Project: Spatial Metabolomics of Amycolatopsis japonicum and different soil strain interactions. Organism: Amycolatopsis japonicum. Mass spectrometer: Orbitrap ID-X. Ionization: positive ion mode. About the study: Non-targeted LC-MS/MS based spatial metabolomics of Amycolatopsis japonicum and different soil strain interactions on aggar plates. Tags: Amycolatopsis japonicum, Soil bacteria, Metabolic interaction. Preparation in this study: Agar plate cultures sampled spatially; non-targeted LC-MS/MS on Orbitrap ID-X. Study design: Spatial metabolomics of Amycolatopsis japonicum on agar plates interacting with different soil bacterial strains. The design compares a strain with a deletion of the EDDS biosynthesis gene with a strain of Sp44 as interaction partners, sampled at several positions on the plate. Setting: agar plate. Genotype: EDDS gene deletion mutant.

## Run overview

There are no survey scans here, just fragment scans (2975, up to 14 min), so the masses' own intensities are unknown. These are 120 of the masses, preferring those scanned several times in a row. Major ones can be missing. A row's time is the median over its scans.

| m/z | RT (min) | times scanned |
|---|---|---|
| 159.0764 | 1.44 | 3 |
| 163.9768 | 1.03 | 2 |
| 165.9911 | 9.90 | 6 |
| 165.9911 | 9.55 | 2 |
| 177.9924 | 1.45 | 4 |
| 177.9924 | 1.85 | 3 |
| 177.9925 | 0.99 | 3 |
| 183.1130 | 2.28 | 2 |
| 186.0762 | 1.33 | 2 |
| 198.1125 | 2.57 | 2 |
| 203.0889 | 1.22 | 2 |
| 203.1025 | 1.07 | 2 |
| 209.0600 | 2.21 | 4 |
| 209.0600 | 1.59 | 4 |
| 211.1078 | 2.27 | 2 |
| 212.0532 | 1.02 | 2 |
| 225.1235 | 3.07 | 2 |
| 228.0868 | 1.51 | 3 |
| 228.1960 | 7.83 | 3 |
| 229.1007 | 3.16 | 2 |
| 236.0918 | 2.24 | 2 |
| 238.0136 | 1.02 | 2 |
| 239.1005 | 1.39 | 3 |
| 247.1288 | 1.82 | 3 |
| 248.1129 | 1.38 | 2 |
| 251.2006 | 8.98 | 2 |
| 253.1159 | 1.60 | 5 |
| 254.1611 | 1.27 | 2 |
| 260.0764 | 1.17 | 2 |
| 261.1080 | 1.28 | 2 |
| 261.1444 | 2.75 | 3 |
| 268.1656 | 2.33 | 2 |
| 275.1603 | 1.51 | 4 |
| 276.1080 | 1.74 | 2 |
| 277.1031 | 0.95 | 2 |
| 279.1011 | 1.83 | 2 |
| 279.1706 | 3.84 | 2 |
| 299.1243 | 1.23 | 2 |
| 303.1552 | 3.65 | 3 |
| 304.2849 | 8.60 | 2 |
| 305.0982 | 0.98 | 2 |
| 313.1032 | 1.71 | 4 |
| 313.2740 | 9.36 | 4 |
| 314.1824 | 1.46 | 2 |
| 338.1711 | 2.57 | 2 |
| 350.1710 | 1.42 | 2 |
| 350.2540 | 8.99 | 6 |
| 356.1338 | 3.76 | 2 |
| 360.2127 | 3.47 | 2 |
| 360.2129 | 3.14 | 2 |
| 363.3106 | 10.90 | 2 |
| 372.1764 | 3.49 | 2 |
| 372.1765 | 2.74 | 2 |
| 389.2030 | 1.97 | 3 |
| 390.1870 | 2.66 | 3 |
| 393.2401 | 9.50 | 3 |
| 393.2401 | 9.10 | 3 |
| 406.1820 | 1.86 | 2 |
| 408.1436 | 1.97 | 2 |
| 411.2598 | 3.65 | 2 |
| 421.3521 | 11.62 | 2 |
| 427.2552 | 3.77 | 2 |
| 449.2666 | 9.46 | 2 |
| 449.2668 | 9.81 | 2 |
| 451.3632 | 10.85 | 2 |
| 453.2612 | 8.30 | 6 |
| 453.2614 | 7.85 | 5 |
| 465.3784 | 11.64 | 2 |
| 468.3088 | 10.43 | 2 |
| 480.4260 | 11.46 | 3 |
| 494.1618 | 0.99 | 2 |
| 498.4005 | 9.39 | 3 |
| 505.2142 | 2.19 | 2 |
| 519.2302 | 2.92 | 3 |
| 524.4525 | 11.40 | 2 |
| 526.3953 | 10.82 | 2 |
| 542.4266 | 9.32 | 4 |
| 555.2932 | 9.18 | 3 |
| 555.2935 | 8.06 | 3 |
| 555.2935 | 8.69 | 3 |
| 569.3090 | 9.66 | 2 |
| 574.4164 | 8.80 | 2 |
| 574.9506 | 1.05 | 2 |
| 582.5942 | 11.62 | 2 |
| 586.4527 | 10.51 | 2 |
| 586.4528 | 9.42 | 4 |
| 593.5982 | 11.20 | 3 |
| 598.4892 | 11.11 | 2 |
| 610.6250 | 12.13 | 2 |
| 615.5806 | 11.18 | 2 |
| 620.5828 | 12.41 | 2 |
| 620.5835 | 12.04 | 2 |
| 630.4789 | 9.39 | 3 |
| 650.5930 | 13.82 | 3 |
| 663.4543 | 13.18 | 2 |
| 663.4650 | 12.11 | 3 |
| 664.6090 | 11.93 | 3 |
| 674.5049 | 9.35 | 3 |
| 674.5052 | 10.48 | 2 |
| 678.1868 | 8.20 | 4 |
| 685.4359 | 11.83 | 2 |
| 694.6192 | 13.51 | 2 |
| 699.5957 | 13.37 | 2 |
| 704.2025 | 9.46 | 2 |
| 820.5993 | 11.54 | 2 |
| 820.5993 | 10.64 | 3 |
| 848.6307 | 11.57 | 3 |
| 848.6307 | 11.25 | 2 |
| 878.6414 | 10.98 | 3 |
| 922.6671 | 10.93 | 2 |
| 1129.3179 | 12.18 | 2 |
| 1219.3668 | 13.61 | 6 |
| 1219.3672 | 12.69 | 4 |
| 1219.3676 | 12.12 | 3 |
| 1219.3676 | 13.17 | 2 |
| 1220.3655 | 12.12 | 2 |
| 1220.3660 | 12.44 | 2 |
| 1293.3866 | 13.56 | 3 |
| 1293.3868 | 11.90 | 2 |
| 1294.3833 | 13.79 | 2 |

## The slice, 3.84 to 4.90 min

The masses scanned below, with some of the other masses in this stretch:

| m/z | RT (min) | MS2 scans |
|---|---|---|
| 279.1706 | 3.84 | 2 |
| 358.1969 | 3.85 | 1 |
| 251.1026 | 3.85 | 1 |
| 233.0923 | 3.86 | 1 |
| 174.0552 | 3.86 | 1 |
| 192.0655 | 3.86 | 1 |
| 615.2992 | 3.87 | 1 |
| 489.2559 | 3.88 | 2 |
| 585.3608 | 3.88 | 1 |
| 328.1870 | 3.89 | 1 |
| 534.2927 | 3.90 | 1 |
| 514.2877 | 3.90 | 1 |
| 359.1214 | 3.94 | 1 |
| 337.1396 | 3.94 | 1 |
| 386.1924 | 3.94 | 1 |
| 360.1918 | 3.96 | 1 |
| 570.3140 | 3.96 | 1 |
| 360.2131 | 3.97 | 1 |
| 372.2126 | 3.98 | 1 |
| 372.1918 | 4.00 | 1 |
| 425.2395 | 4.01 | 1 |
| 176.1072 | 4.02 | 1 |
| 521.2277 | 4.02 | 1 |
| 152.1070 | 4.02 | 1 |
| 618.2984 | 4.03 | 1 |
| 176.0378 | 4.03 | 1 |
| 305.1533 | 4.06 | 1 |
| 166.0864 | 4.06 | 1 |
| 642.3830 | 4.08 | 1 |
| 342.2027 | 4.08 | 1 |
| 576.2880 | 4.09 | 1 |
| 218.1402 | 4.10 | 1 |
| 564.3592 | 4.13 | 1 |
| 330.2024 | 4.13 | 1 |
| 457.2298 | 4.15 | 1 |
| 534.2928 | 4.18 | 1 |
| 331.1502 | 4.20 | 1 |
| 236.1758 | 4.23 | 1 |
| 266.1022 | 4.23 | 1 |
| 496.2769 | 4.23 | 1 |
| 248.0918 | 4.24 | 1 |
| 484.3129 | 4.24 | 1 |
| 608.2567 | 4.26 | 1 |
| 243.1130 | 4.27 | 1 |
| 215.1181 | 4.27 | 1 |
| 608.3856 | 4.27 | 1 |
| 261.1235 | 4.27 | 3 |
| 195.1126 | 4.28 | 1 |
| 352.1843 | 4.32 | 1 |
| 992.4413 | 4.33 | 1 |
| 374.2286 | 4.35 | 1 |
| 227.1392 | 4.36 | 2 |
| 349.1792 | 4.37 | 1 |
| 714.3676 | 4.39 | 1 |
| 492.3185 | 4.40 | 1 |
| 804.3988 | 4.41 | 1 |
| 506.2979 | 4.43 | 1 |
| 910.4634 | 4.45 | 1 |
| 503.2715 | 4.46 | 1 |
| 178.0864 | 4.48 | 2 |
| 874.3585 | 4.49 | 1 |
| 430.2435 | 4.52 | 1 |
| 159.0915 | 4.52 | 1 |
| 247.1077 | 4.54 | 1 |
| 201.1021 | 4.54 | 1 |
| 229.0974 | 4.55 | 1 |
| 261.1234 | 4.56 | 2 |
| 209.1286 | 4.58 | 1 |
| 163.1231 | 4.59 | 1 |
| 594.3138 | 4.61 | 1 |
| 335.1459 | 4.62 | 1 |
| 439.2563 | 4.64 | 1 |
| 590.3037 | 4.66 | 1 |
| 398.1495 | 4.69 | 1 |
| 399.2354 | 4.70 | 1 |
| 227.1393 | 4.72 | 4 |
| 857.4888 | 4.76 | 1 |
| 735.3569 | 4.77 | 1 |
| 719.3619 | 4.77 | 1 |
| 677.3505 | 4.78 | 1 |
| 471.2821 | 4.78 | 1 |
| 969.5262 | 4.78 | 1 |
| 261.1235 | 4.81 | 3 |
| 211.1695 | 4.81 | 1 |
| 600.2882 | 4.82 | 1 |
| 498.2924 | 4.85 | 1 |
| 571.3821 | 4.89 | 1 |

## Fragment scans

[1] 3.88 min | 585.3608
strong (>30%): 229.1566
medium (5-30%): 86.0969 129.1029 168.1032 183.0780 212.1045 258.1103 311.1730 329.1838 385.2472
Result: Tentative composition C27H49N6O8+. This ion alone may not settle the call.
Peaks:
- 86.0969 = C5H12N+
- 129.1029 = C6H13N2O+
- 183.0780 = C11H9N3+•
- 229.1566 = C14H19N3+•

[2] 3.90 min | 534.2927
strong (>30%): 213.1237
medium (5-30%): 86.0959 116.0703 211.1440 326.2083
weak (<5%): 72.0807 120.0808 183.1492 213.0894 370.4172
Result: Ion C26H40N5O7+, likely [M+H]+ of C26H39N5O7; structure open.
Peaks:
- 86.0959 = C5H12N+
- 116.0703 = C5H10NO2+
- 120.0808 = C8H10N+
- 211.1440 = C11H19N2O2+
- 213.1237 = C10H17N2O3+

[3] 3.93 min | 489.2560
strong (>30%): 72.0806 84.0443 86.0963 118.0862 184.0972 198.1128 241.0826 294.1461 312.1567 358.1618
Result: Ion C21H37N4O9+, likely [M+H]+ of C21H36N4O9; structure open. Class: Carboxylic acids and derivatives.
Peaks:
- 72.0806 = C4H10N+
- 84.0443 = C4H6NO+
- 86.0963 = C5H12N+
- 118.0862 = C5H12NO2+
- 184.0972 = C9H14NO3+
- 198.1128 = C10H16NO3+
- 241.0826 = C10H13N2O5+
- 294.1461 = C16H22O5+•
- 312.1567 = C16H24O6+•
- 358.1618 = C17H26O8+•

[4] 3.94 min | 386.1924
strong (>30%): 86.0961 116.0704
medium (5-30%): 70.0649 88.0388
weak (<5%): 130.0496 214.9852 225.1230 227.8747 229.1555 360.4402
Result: Ion C17H28N3O7+, likely [M+H]+ of C17H27N3O7; structure open. Class: Carboxylic acids and derivatives.
Peaks:
- 70.0649 = C4H8N+
- 86.0961 = C5H12N+
- 88.0388 = C3H6NO2+
- 116.0704 = C5H10NO2+

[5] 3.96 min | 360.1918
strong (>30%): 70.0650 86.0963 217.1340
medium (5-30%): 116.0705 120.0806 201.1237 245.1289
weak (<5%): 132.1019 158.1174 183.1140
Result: [M+H]+ of C19H25N3O4; probably Pro-Phe-Pro, O=C(NC(Cc1ccccc1)C(=O)N1CCCC1C(=O)O)C1CCCN1 or a near isomer.
Peaks:
- 70.0650 = C4H8N+
- 86.0963 = C5H12N+
- 116.0705 = C5H10NO2+
- 120.0806 = C8H10N+
- 201.1237 = C9H17N2O3+ loss of C10H9NO
- 217.1340 = C13H17N2O+ loss of C6H9NO3
- 245.1289 = C14H17N2O2+ loss of C5H9NO2

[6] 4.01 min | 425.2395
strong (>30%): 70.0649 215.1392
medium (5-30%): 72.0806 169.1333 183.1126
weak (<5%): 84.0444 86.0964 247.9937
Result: Ion C20H33N4O6+, likely [M+H]+ of C20H32N4O6; structure open. Class: Polypeptides.
Peaks:
- 70.0649 = C4H8N+
- 72.0806 = C4H10N+
- 84.0444 = C4H6NO+
- 86.0964 = C5H12N+
- 169.1333 = C9H17N2O+
- 183.1126 = C9H15N2O2+
- 215.1392 = C10H19N2O3+
Ranked candidates for C20H32N4O6 [M+H]+:
- 0.16 CC(C)C(NC(=O)C1CCCN1C(=O)C(NC(=O)C1CCC(=O)N1)C(C)C)C(=O)O (in silico)
- 0.84 something else

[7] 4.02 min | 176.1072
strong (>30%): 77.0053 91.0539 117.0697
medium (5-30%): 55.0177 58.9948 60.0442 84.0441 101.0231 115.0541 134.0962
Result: Composition C11H14NO+; not identified further.
Peaks:
- 55.0177 = C3H3O+ loss of C8H11N
- 60.0442 = C2H6NO+ loss of C9H8
- 84.0441 = C4H6NO+ loss of C7H8
- 91.0539 = C7H7+ loss of C4H7NO
- 115.0541 = C9H7+ loss of C2H7NO
- 117.0697 = C9H9+ loss of C2H5NO
- 134.0962 = C9H12N+ loss of C2H2O
Ranked candidates for C11H13NO [M+H]+:
- 0.12 4-benzyl-2-methyl-4,5-dihydro-1,3-oxazole, CC1=NC(Cc2ccccc2)CO1
- 0.88 something else

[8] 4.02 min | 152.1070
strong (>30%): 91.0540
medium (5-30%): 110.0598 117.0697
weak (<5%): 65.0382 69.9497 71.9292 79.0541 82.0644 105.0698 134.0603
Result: [M+H]+ of C9H13NO; a weak lead is Phenylalaninol, NC(CO)Cc1ccccc1 or something close to it. Class: Benzene and substituted derivatives.
Peaks:
- 91.0540 = C7H7+ loss of C2H7NO
- 105.0698 = C8H9+ loss of CH5NO
- 110.0598 = C6H8NO+ loss of C3H6
- 117.0697 = C9H9+ loss of H2O + NH3
Ranked candidates for C9H13NO [M+H]+:
- 0.43 Phenylalaninol, NC(CO)Cc1ccccc1
- 0.57 something else

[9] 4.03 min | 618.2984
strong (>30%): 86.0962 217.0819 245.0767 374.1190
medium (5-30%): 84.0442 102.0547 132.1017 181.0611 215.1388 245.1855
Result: Ion C26H44N5O12+, likely [M+H]+ of C26H43N5O12; structure open.
Peaks:
- 84.0442 = C4H6NO+
- 86.0962 = C5H12N+
- 102.0547 = C4H8NO2+
- 132.1017 = C6H14NO2+
- 181.0611 = C8H9N2O3+
- 215.1388 = C10H19N2O3+
- 217.0819 = C8H13N2O5+
- 245.0767 = C9H13N2O6+
- 245.1855 = C12H25N2O3+
- 374.1190 = C14H20N3O9+

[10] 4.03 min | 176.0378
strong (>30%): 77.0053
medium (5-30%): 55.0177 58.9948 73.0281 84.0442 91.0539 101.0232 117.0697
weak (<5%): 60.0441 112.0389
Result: Composition C6H10NO3S+; not identified further.
Peaks:
- 55.0177 = C3H3O+ loss of C3H7NO2S
- 58.9948 = C2H3S+ loss of C4H7NO3
- 60.0441 = C2H6NO+ loss of C4H4O2S
- 73.0281 = C3H5O2+ loss of C3H5NOS
- 77.0053 = C2H5OS+ loss of C4H5NO2
- 84.0442 = C4H6NO+ loss of C2H4O2S
- 101.0232 = C4H5O3+ loss of C2H5NS
- 112.0389 = C5H6NO2+ loss of CH4OS

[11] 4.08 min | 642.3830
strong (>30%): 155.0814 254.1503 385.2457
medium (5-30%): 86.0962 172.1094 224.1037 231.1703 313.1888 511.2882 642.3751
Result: Low-mass fragments fit 155.0814 C7H11N2O2+, 86.0962 C5H12N+. Possible markers: 86.0962 (leucine or isoleucine immonium). Formula: undetermined. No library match.

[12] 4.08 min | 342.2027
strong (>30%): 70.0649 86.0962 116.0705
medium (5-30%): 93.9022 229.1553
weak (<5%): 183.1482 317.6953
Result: Ion C16H28N3O5+, likely [M+H]+ of C16H27N3O5; structure open.
Peaks:
- 70.0649 = C4H8N+
- 86.0962 = C5H12N+
- 116.0705 = C5H10NO2+
- 183.1482 = C10H19N2O+ loss of C6H9NO4
- 229.1553 = C11H21N2O3+ loss of C5H7NO2

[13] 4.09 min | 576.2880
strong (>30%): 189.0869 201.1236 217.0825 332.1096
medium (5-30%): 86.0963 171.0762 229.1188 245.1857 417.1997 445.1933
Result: Ion C24H42N5O11+, likely [M+H]+ of C24H41N5O11; structure open. Class: Polypeptides.
Peaks:
- 86.0963 = C5H12N+
- 171.0762 = C7H11N2O3+
- 189.0869 = C7H13N2O4+
- 201.1236 = C9H17N2O3+
- 217.0825 = C8H13N2O5+
- 229.1188 = C10H17N2O4+
- 245.1857 = C12H25N2O3+
- 417.1997 = C19H31NO9+•
- 445.1933 = C18H29N4O9+ loss of C6H13NO2

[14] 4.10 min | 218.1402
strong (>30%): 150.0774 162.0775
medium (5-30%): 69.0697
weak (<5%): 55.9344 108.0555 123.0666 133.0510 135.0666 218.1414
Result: Ion C11H16N5+, likely [M+H]+ of C11H15N5; structure open.
Peaks:
- 69.0697 = C5H9+ loss of C6H7N5
- 150.0774 = C6H8N5+ loss of C5H8
- 162.0775 = C7H8N5+ loss of C4H8
- 218.1414 = C11H16N5+ (precursor)
Ranked candidates for C11H15N5 [M+H]+:
- 0.50 9-methyl-N-(3-methylbut-2-enyl)purin-6-amine, CC(C)=CCNc1ncnc2c1ncn2C
- 0.07 CC(C)=CCNc1ncnc2c1cnn2C
- 0.07 7-methyl-N-(3-methylbut-2-enyl)purin-6-amine, CC(C)=CCNc1ncnc2ncn(C)c12
- 0.36 something else

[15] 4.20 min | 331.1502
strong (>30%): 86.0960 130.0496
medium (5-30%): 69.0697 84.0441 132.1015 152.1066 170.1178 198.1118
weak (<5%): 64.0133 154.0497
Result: Ion C14H23N2O7+, likely [M+H]+ of C14H22N2O7; structure open. Class: Carboxylic acids and derivatives.
Peaks:
- 69.0697 = C5H9+
- 84.0441 = C4H6NO+
- 86.0960 = C5H12N+
- 130.0496 = C5H8NO3+
- 132.1015 = C6H14NO2+ loss of C8H9NO5
- 152.1066 = C9H14NO+ loss of C5H9NO6
- 170.1178 = C9H16NO2+ loss of C5H7NO5
- 198.1118 = C10H16NO3+ loss of C4H7NO4

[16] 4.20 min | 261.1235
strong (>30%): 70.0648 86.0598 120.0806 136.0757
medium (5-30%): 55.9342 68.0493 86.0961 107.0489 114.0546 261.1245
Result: Composition C14H17N2O3+; not identified further. Class: Carboxylic acids and derivatives.
Peaks:
- 68.0493 = C4H6N+ loss of C10H11NO3
- 70.0648 = C4H8N+ loss of C10H9NO3
- 86.0598 = C4H8NO+ loss of C10H9NO2
- 86.0961 = C5H12N+ loss of C9H5NO3
- 107.0489 = C7H7O+ loss of C7H10N2O2
- 114.0546 = C5H8NO2+ loss of C9H9NO
- 120.0806 = C8H10N+ loss of C6H7NO3
- 136.0757 = C8H10NO+ loss of C6H7NO2
- 261.1245 = C14H17N2O3+ (precursor)

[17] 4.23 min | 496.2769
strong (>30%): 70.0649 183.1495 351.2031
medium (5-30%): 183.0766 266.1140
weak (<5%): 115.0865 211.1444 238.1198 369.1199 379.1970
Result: Ion C23H38N5O7+, likely [M+H]+ of C23H37N5O7; structure open. Class: Polypeptides.
Peaks:
- 70.0649 = C4H8N+
- 183.0766 = C8H11N2O3+
- 183.1495 = C10H19N2O+
- 211.1444 = C11H19N2O2+
- 266.1140 = C12H16N3O4+
- 351.2031 = C17H27N4O4+ loss of C6H11NO3
Ranked candidates for C23H37N5O7 [M+H]+:
- 0.08 CCC(C)C(NC(=O)C1CCCN1C(=O)CNC(=O)C1CCC(=O)N1)C(=O)NC(C(=O)O)C(C)C (in silico)
- 0.06 CC(C)CC(NC(=O)C1CCCN1C(=O)CNC(=O)C1CCC(=O)N1)C(=O)NC(C(=O)O)C(C)C (in silico)
- 0.86 something else

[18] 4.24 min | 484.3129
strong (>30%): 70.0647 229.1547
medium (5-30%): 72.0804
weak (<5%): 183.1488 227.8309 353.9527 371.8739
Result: Ion C23H42N5O6+, likely [M+H]+ of C23H41N5O6; structure open. Class: Polypeptides.
Peaks:
- 70.0647 = C4H8N+
- 72.0804 = C4H10N+
- 229.1547 = C11H21N2O3+

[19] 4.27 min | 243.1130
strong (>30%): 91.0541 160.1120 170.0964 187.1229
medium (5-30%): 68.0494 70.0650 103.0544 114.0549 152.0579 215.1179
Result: Tentative composition C14H15N2O2+. Class: Carboxylic acids and derivatives.
Peaks:
- 68.0494 = C4H6N+ loss of C10H9NO2
- 70.0650 = C4H8N+ loss of C10H7NO2
- 91.0541 = C7H7+ loss of C7H8N2O2
- 103.0544 = C8H7+ loss of C6H8N2O2
- 114.0549 = C5H8NO2+ loss of C9H7N
- 152.0579 = C7H8N2O2+•
- 160.1120 = C11H14N+ loss of C3HNO2
- 170.0964 = C12H12N+ loss of C2H3NO2
- 187.1229 = C12H15N2+ loss of C2O2
- 215.1179 = C13H15N2O+ loss of CO

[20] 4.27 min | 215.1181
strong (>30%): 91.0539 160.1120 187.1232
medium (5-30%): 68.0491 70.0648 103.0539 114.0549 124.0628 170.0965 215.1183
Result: Composition C13H15N2O+; not identified further.
Peaks:
- 68.0491 = C4H6N+ loss of C9H9NO
- 70.0648 = C4H8N+ loss of C9H7NO
- 91.0539 = C7H7+ loss of C6H8N2O
- 103.0539 = C8H7+ loss of C5H8N2O
- 160.1120 = C11H14N+ loss of C2HNO
- 170.0965 = C12H12N+ loss of CH3NO
- 187.1232 = C12H15N2+ loss of CO
- 215.1183 = C13H15N2O+ (precursor)

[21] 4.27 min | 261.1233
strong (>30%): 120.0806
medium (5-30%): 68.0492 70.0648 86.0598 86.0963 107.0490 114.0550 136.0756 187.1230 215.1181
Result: Ion C14H17N2O3+, likely [M+H]+ of C14H16N2O3; structure open.
Peaks:
- 68.0492 = C4H6N+ loss of C10H11NO3
- 70.0648 = C4H8N+ loss of C10H9NO3
- 86.0598 = C4H8NO+ loss of C10H9NO2
- 86.0963 = C5H12N+ loss of C9H5NO3
- 107.0490 = C7H7O+ loss of C7H10N2O2
- 114.0550 = C5H8NO2+ loss of C9H9NO
- 120.0806 = C8H10N+ loss of C6H7NO3
- 136.0756 = C8H10NO+ loss of C6H7NO2
- 187.1230 = C12H15N2+ loss of C2H2O3
- 215.1181 = C13H15N2O+ loss of CH2O2

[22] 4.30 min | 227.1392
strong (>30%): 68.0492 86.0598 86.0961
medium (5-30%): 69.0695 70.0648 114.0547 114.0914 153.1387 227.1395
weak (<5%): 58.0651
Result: [M+H]+ of C11H18N2O3. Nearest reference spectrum cyclo(L-Leu-L-4-Hyp), CC(C)CC1NC(=O)C2CC(O)CN2C1=O; the fit is partial, so an isomer is as likely. Class: Carboxylic acids and derivatives.
Peaks:
- 68.0492 = C4H6N+ loss of C7H13NO3
- 86.0598 = C4H8NO+ loss of C7H11NO2
- 86.0961 = C5H12N+ loss of C6H7NO3
- 114.0547 = C5H8NO2+ loss of C6H11NO
- 114.0914 = C6H12NO+ loss of C5H7NO2
- 153.1387 = C9H17N2+ loss of C2H2O3
- 227.1395 = C11H19N2O3+ (precursor)

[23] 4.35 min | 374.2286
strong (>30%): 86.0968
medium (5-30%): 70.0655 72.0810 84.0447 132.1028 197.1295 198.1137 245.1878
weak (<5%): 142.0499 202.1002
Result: [M+H]+ of C17H31N3O6; a weak lead is CC(C)CC(NC(=O)C(CC(C)C)NC(=O)CCC(N)C(=O)O)C(=O)O or something close to it. Class: Carboxylic acids and derivatives.
Peaks:
- 70.0655 = C4H8N+
- 72.0810 = C4H10N+
- 84.0447 = C4H6NO+
- 86.0968 = C5H12N+
- 142.0499 = C6H8NO3+
Ranked candidates for C17H31N3O6 [M+H]+:
- 0.41 CC(C)CC(NC(=O)C(CC(C)C)NC(=O)CCC(N)C(=O)O)C(=O)O
- 0.04 CCCCC(NC(=O)C(CC(C)C)NC(=O)CCC(N)C(=O)O)C(=O)O
- 0.55 something else

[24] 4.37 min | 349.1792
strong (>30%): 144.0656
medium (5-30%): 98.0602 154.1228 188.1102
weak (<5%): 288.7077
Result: Formula candidates: C15H29N2O5S+, score 0.66. The first would be C15H28N2O5S as [M+H]+. Assuming C15H29N2O5S+: fragments: 188.1102 C9H18NOS+, 154.1228 C9H16NO+, 144.0656 C6H10NO3+, 98.0602 C5H8NO+. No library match.

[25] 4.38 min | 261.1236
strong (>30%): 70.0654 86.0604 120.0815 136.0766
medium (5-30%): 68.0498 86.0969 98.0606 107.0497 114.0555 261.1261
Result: Ion C14H17N2O3+, likely [M+H]+ of C14H16N2O3; structure open. Class: Carboxylic acids and derivatives.
Peaks:
- 68.0498 = C4H6N+ loss of C10H11NO3
- 70.0654 = C4H8N+ loss of C10H9NO3
- 86.0604 = C4H8NO+ loss of C10H9NO2
- 86.0969 = C5H12N+ loss of C9H5NO3
- 98.0606 = C5H8NO+ loss of C9H9NO2
- 107.0497 = C7H7O+ loss of C7H10N2O2
- 114.0555 = C5H8NO2+ loss of C9H9NO
- 120.0815 = C8H10N+ loss of C6H7NO3
- 261.1261 = C14H17N2O3+ (precursor)

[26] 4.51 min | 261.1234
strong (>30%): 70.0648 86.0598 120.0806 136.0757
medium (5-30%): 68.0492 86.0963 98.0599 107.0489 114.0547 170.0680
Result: Composition C14H17N2O3+; not identified further. Class: Carboxylic acids and derivatives.
Peaks:
- 68.0492 = C4H6N+ loss of C10H11NO3
- 70.0648 = C4H8N+ loss of C10H9NO3
- 86.0598 = C4H8NO+ loss of C10H9NO2
- 86.0963 = C5H12N+ loss of C9H5NO3
- 98.0599 = C5H8NO+ loss of C9H9NO2
- 107.0489 = C7H7O+ loss of C7H10N2O2
- 114.0547 = C5H8NO2+ loss of C9H9NO
- 120.0806 = C8H10N+ loss of C6H7NO3
- 136.0757 = C8H10NO+ loss of C6H7NO2

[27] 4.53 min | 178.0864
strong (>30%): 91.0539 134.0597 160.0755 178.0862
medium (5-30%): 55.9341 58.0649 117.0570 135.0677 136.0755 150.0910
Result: Composition C10H12NO2+; not identified further.
Peaks:
- 58.0649 = C3H8N+ loss of C7H4O2
- 91.0539 = C7H7+ loss of C3H5NO2
- 117.0570 = C8H7N+•
- 134.0597 = C8H8NO+ loss of C2H4O
- 135.0677 = C8H9NO+•
- 136.0755 = C8H10NO+ loss of C2H2O
- 150.0910 = C9H12NO+ loss of CO
- 160.0755 = C10H10NO+ loss of H2O
- 178.0862 = C10H12NO2+ (precursor)

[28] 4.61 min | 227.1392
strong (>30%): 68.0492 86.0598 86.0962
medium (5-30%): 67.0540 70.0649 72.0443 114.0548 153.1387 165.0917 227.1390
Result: Level 3: C11H18N2O3 | [M+H]+ | cyclo(L-Leu-L-4-Hyp) or isomer | CC(C)CC1NC(=O)C2CC(O)CN2C1=O. Compound class: Carboxylic acids and derivatives.
Peaks:
- 67.0540 = C5H7+ loss of C6H12N2O3
- 68.0492 = C4H6N+ loss of C7H13NO3
- 70.0649 = C4H8N+ loss of C7H11NO3
- 72.0443 = C3H6NO+ loss of C8H13NO2
- 86.0598 = C4H8NO+ loss of C7H11NO2
- 86.0962 = C5H12N+ loss of C6H7NO3
- 114.0548 = C5H8NO2+ loss of C6H11NO
- 153.1387 = C9H17N2+ loss of C2H2O3
- 227.1390 = C11H19N2O3+ (precursor)

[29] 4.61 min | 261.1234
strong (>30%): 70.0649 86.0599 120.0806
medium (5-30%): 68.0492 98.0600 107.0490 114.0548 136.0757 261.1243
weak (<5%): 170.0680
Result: Composition C14H17N2O3+; not identified further. Class: Carboxylic acids and derivatives.
Peaks:
- 68.0492 = C4H6N+ loss of C10H11NO3
- 70.0649 = C4H8N+ loss of C10H9NO3
- 86.0599 = C4H8NO+ loss of C10H9NO2
- 98.0600 = C5H8NO+ loss of C9H9NO2
- 107.0490 = C7H7O+ loss of C7H10N2O2
- 114.0548 = C5H8NO2+ loss of C9H9NO
- 120.0806 = C8H10N+ loss of C6H7NO3
- 136.0757 = C8H10NO+ loss of C6H7NO2
- 261.1243 = C14H17N2O3+ (precursor)

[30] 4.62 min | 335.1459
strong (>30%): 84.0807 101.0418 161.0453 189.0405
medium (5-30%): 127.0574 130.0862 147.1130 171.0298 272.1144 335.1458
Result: Likely Lipoyllysine, NC(CCCCNC(=O)CCCCC1CCSS1)C(=O)O (C14H26N2O3S2, [M+H]+).
Peaks:
- 84.0807 = C5H10N+
- 101.0418 = C5H9S+
- 127.0574 = C7H11S+
- 130.0862 = C6H12NO2+
- 147.1130 = C6H15N2O2+ loss of C8H12OS2
- 161.0453 = C7H13S2+ loss of C7H14N2O3
- 171.0298 = C8H11S2+ loss of C6H16N2O3
- 189.0405 = C8H13OS2+ loss of C6H14N2O2
- 335.1458 = C14H27N2O3S2+ (precursor)
Ranked candidates for C14H26N2O3S2 [M+H]+:
- 0.72 Lipoyllysine, NC(CCCCNC(=O)CCCCC1CCSS1)C(=O)O
- 0.04 6-amino-2-[5-(dithiolan-3-yl)pentanoylamino]hexanoic acid, NCCCCC(NC(=O)CCCCC1CCSS1)C(=O)O
- 0.24 something else

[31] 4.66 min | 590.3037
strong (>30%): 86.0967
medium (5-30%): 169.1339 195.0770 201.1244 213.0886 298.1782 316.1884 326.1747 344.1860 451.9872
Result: Low-mass fragments fit 169.1339 C9H17N2O+, 86.0967 C5H12N+. Possible markers: 86.0967 (leucine or isoleucine immonium). Formula: undetermined. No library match.

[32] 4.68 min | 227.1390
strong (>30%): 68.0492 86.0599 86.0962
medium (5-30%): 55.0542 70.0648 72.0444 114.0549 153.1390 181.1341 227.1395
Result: Formula C11H18N2O3, ion [M+H]+. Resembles cyclo(L-Leu-L-4-Hyp) (CC(C)CC1NC(=O)C2CC(O)CN2C1=O) but not peak for peak; possibly an isomer. Class: Carboxylic acids and derivatives.
Peaks:
- 68.0492 = C4H6N+ loss of C7H13NO3
- 70.0648 = C4H8N+ loss of C7H11NO3
- 72.0444 = C3H6NO+ loss of C8H13NO2
- 86.0599 = C4H8NO+ loss of C7H11NO2
- 86.0962 = C5H12N+ loss of C6H7NO3
- 114.0549 = C5H8NO2+ loss of C6H11NO
- 153.1390 = C9H17N2+ loss of C2H2O3
- 181.1341 = C10H17N2O+ loss of CH2O2
- 227.1395 = C11H19N2O3+ (precursor)

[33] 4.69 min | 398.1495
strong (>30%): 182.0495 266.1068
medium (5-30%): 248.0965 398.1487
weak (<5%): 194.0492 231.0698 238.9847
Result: Likely 2-Methylthioribosyl-trans-zeatin, CSc1nc(NCC=C(C)CO)c2ncn(C3OC(CO)C(O)C3O)c2n1 (C16H23N5O5S, [M+H]+).
Peaks:
- 182.0495 = C6H8N5S+
- 231.0698 = C11H11N4S+ loss of C5H13NO5
- 248.0965 = C11H14N5S+ loss of C5H10O5
- 266.1068 = C11H16N5OS+ loss of C5H8O4
- 398.1487 = C16H24N5O5S+ (precursor)
Ranked candidates for C16H23N5O5S [M+H]+:
- 0.71 2-Methylthioribosyl-trans-zeatin, CSc1nc(NCC=C(C)CO)c2ncn(C3OC(CO)C(O)C3O)c2n1
- 0.29 something else

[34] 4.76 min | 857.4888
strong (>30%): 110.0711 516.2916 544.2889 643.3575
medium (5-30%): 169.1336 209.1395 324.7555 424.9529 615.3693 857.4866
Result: Low-mass fragments fit 169.1336 C9H17N2O+, 110.0711 C5H8N3+. Possible markers: 110.0711 (histidine immonium). Formula: undetermined. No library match.

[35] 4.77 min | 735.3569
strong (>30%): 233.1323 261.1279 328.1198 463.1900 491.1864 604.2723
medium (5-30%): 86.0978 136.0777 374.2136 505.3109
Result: Tentative composition C34H51N6O12+.
Peaks:
- 233.1323 = C18H17+
- 261.1279 = C19H17O+
- 374.2136 = C13H32N3O9+
- 463.1900 = C17H29N5O10+•
- 505.3109 = C24H45N2O9+
- 604.2723 = C29H40N4O10+•

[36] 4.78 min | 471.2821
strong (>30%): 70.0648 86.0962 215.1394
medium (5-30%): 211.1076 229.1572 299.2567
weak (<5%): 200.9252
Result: Ion C22H39N4O7+, likely [M+H]+ of C22H38N4O7; structure open.
Peaks:
- 70.0648 = C4H8N+
- 86.0962 = C5H12N+
- 211.1076 = C10H15N2O3+
- 215.1394 = C10H19N2O3+
Ranked candidates for C22H38N4O7 [M+H]+:
- 0.05 CCC(C)C(N)C(=O)NC(CCC(=O)O)C(=O)N1CCCC1C(=O)NC(C(=O)O)C(C)CC (in silico)
- 0.04 CCC(C)C(NC(=O)C1CCCN1C(=O)C(CCC(=O)O)NC(=O)C(N)CC(C)C)C(=O)O (in silico)
- 0.03 CCC(C)C(N)C(=O)NC(CCC(=O)O)C(=O)N1CCCC1C(=O)NC(CC(C)C)C(=O)O (in silico)
- 0.88 something else

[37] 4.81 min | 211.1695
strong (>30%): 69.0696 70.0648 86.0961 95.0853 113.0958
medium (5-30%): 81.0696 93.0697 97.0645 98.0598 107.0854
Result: Low-mass fragments fit 113.0958 C7H13O+, 107.0854 C8H11+, 97.0645 C6H9O+, 95.0853 C7H11+, 93.0697 C7H9+, 81.0696 C6H9+, 69.0696 C5H9+. Formula: undetermined. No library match.

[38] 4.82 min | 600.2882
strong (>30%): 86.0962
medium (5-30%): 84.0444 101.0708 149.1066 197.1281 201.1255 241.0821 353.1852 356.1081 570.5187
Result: Low-mass fragments fit 149.1066 C9H13N2+, 101.0708 C4H9N2O+, 86.0962 C5H12N+, 84.0444 C4H6NO+. Possible markers: 86.0962 (leucine or isoleucine immonium). Formula: undetermined. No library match.

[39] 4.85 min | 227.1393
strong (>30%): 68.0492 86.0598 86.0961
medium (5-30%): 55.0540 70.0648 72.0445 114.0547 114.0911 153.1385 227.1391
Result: Tentative: cyclo(L-Leu-L-4-Hyp) (C11H18N2O3, [M+H]+), CC(C)CC1NC(=O)C2CC(O)CN2C1=O, or a close isomer. Compound class: Organic acids and derivatives / Carboxylic acids and derivatives.
Peaks:
- 68.0492 = C4H6N+ loss of C7H13NO3
- 70.0648 = C4H8N+ loss of C7H11NO3
- 72.0445 = C3H6NO+ loss of C8H13NO2
- 86.0598 = C4H8NO+ loss of C7H11NO2
- 86.0961 = C5H12N+ loss of C6H7NO3
- 114.0547 = C5H8NO2+ loss of C6H11NO
- 114.0911 = C6H12NO+ loss of C5H7NO2
- 153.1385 = C9H17N2+ loss of C2H2O3
- 227.1391 = C11H19N2O3+ (precursor)

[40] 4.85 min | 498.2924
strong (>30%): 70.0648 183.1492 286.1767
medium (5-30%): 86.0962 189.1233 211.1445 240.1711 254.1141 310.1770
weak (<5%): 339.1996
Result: Low-mass fragments fit 86.0962 C5H12N+, 70.0648 C4H8N+. Possible markers: 86.0962 (leucine or isoleucine immonium), 70.0648 (proline immonium). Formula: undetermined. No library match.

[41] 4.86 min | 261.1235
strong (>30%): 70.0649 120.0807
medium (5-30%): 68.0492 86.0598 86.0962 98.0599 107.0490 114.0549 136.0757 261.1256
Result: Composition C14H17N2O3+; not identified further. Class: Carboxylic acids and derivatives.
Peaks:
- 68.0492 = C4H6N+ loss of C10H11NO3
- 70.0649 = C4H8N+ loss of C10H9NO3
- 86.0598 = C4H8NO+ loss of C10H9NO2
- 86.0962 = C5H12N+ loss of C9H5NO3
- 98.0599 = C5H8NO+ loss of C9H9NO2
- 107.0490 = C7H7O+ loss of C7H10N2O2
- 114.0549 = C5H8NO2+ loss of C9H9NO
- 120.0807 = C8H10N+ loss of C6H7NO3
- 136.0757 = C8H10NO+ loss of C6H7NO2
- 261.1256 = C14H17N2O3+ (precursor)

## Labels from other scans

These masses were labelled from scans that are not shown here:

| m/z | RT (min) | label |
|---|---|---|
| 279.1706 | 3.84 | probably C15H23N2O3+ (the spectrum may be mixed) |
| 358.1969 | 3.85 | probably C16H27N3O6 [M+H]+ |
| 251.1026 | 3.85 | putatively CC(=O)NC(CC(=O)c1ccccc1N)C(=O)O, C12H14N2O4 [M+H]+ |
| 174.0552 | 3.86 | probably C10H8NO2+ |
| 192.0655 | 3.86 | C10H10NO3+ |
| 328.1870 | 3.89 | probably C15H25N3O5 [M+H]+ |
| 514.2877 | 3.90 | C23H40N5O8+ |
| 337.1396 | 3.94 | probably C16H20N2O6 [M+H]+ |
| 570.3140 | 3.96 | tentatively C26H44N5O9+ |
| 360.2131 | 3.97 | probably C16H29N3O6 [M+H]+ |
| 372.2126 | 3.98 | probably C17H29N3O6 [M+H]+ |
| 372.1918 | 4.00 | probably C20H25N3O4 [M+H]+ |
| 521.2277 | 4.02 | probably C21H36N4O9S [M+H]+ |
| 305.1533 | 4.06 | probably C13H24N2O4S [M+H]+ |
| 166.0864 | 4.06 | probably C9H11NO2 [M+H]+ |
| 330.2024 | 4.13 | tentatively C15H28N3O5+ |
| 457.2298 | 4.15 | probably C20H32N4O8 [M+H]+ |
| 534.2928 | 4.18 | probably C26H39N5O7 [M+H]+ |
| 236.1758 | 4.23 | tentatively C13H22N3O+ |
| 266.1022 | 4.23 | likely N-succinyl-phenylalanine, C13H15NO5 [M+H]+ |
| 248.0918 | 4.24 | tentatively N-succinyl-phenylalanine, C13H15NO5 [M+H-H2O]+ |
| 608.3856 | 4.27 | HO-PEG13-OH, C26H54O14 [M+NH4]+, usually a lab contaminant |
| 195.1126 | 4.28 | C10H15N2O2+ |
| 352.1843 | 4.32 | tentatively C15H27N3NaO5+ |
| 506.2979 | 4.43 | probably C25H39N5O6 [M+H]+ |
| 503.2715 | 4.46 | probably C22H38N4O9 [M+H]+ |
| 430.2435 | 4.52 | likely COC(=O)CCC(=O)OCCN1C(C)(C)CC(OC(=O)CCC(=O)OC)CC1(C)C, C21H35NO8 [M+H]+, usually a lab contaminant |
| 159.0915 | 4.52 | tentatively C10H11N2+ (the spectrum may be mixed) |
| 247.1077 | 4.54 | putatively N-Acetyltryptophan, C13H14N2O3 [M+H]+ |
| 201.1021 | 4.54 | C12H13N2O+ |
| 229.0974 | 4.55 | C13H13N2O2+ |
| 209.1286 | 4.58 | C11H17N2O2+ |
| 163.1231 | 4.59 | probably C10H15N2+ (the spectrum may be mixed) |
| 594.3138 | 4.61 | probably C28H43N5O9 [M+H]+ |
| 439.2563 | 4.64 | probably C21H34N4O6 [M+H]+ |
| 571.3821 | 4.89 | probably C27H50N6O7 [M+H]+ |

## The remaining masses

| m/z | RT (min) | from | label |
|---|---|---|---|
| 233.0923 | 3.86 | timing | probably [M+H-H2O]+ of the molecule that gives 251.1026 (putatively CC(=O)NC(CC(=O)c1ccccc1N)C(=O)O) |
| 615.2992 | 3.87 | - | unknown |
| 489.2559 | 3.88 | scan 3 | probably C21H36N4O9 [M+H]+ |
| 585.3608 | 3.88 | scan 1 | tentatively C27H49N6O8+ |
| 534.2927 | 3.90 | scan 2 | probably C26H39N5O7 [M+H]+ |
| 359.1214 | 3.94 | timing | probably [M+Na]+ of the molecule that gives 337.1396 (C16H20N2O6) |
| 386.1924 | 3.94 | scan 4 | probably C17H27N3O7 [M+H]+ |
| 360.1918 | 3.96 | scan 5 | likely Pro-Phe-Pro or an isomer, C19H25N3O4 [M+H]+ |
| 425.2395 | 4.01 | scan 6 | probably C20H32N4O6 [M+H]+ |
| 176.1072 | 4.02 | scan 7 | C11H14NO+ |
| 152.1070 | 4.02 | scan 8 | tentatively Phenylalaninol or an isomer, C9H13NO [M+H]+ |
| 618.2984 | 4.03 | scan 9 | probably C26H43N5O12 [M+H]+ |
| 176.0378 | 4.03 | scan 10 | C6H10NO3S+ |
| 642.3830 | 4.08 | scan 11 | unknown |
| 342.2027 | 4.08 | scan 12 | probably C16H27N3O5 [M+H]+ |
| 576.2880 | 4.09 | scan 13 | probably C24H41N5O11 [M+H]+ |
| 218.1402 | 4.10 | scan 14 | probably C11H15N5 [M+H]+ |
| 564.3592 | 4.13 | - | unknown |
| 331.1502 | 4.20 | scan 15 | probably C14H22N2O7 [M+H]+ |
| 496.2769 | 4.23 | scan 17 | probably C23H37N5O7 [M+H]+ |
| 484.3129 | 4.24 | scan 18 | probably C23H41N5O6 [M+H]+ |
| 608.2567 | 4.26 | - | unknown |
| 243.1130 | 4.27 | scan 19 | tentatively C14H15N2O2+ |
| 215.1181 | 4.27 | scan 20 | C13H15N2O+ |
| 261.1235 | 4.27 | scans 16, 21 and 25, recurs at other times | probably C14H16N2O3 [M+H]+ (perhaps background, or a peak's tail) |
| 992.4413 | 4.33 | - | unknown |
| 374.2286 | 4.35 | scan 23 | tentatively CC(C)CC(NC(=O)C(CC(C)C)NC(=O)CCC(N)C(=O)O)C(=O)O or an isomer, C17H31N3O6 [M+H]+ |
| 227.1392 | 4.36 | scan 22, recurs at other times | tentatively cyclo(L-Leu-L-4-Hyp) or an isomer, C11H18N2O3 [M+H]+ (perhaps background, or a peak's tail) |
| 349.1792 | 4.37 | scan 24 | unknown |
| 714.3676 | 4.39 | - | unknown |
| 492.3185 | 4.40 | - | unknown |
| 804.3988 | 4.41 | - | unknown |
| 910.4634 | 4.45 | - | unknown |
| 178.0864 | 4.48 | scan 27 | C10H12NO2+ |
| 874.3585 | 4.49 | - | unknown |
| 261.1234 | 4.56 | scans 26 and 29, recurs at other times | C14H17N2O3+ (perhaps background, or a peak's tail) |
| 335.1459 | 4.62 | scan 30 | likely Lipoyllysine, C14H26N2O3S2 [M+H]+ |
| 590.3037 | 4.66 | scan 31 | unknown |
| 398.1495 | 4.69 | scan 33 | likely 2-Methylthioribosyl-trans-zeatin, C16H23N5O5S [M+H]+ |
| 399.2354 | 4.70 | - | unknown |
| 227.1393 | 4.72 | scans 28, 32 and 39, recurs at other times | tentatively cyclo(L-Leu-L-4-Hyp) or an isomer, C11H18N2O3 [M+H]+ (perhaps background, or a peak's tail) |
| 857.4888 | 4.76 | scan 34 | unknown |
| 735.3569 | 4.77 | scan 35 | tentatively C34H51N6O12+ |
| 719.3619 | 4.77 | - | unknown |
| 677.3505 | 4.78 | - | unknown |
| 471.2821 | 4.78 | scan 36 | probably C22H38N4O7 [M+H]+ |
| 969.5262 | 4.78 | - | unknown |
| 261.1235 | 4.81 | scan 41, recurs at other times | C14H17N2O3+ (perhaps background, or a peak's tail) |
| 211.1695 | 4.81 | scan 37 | unknown |
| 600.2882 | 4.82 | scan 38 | unknown |
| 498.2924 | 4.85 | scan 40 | unknown |

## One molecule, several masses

- At 3.85 min, 2 masses probably come from one molecule, putatively CC(=O)NC(CC(=O)c1ccccc1N)C(=O)O (C12H14N2O4): 251.1026 [M+H]+ and 233.0923 [M+H-H2O]+.
- At 3.94 min, 2 masses probably come from one molecule, C16H20N2O6: 337.1396 [M+H]+ and 359.1214 [M+Na]+.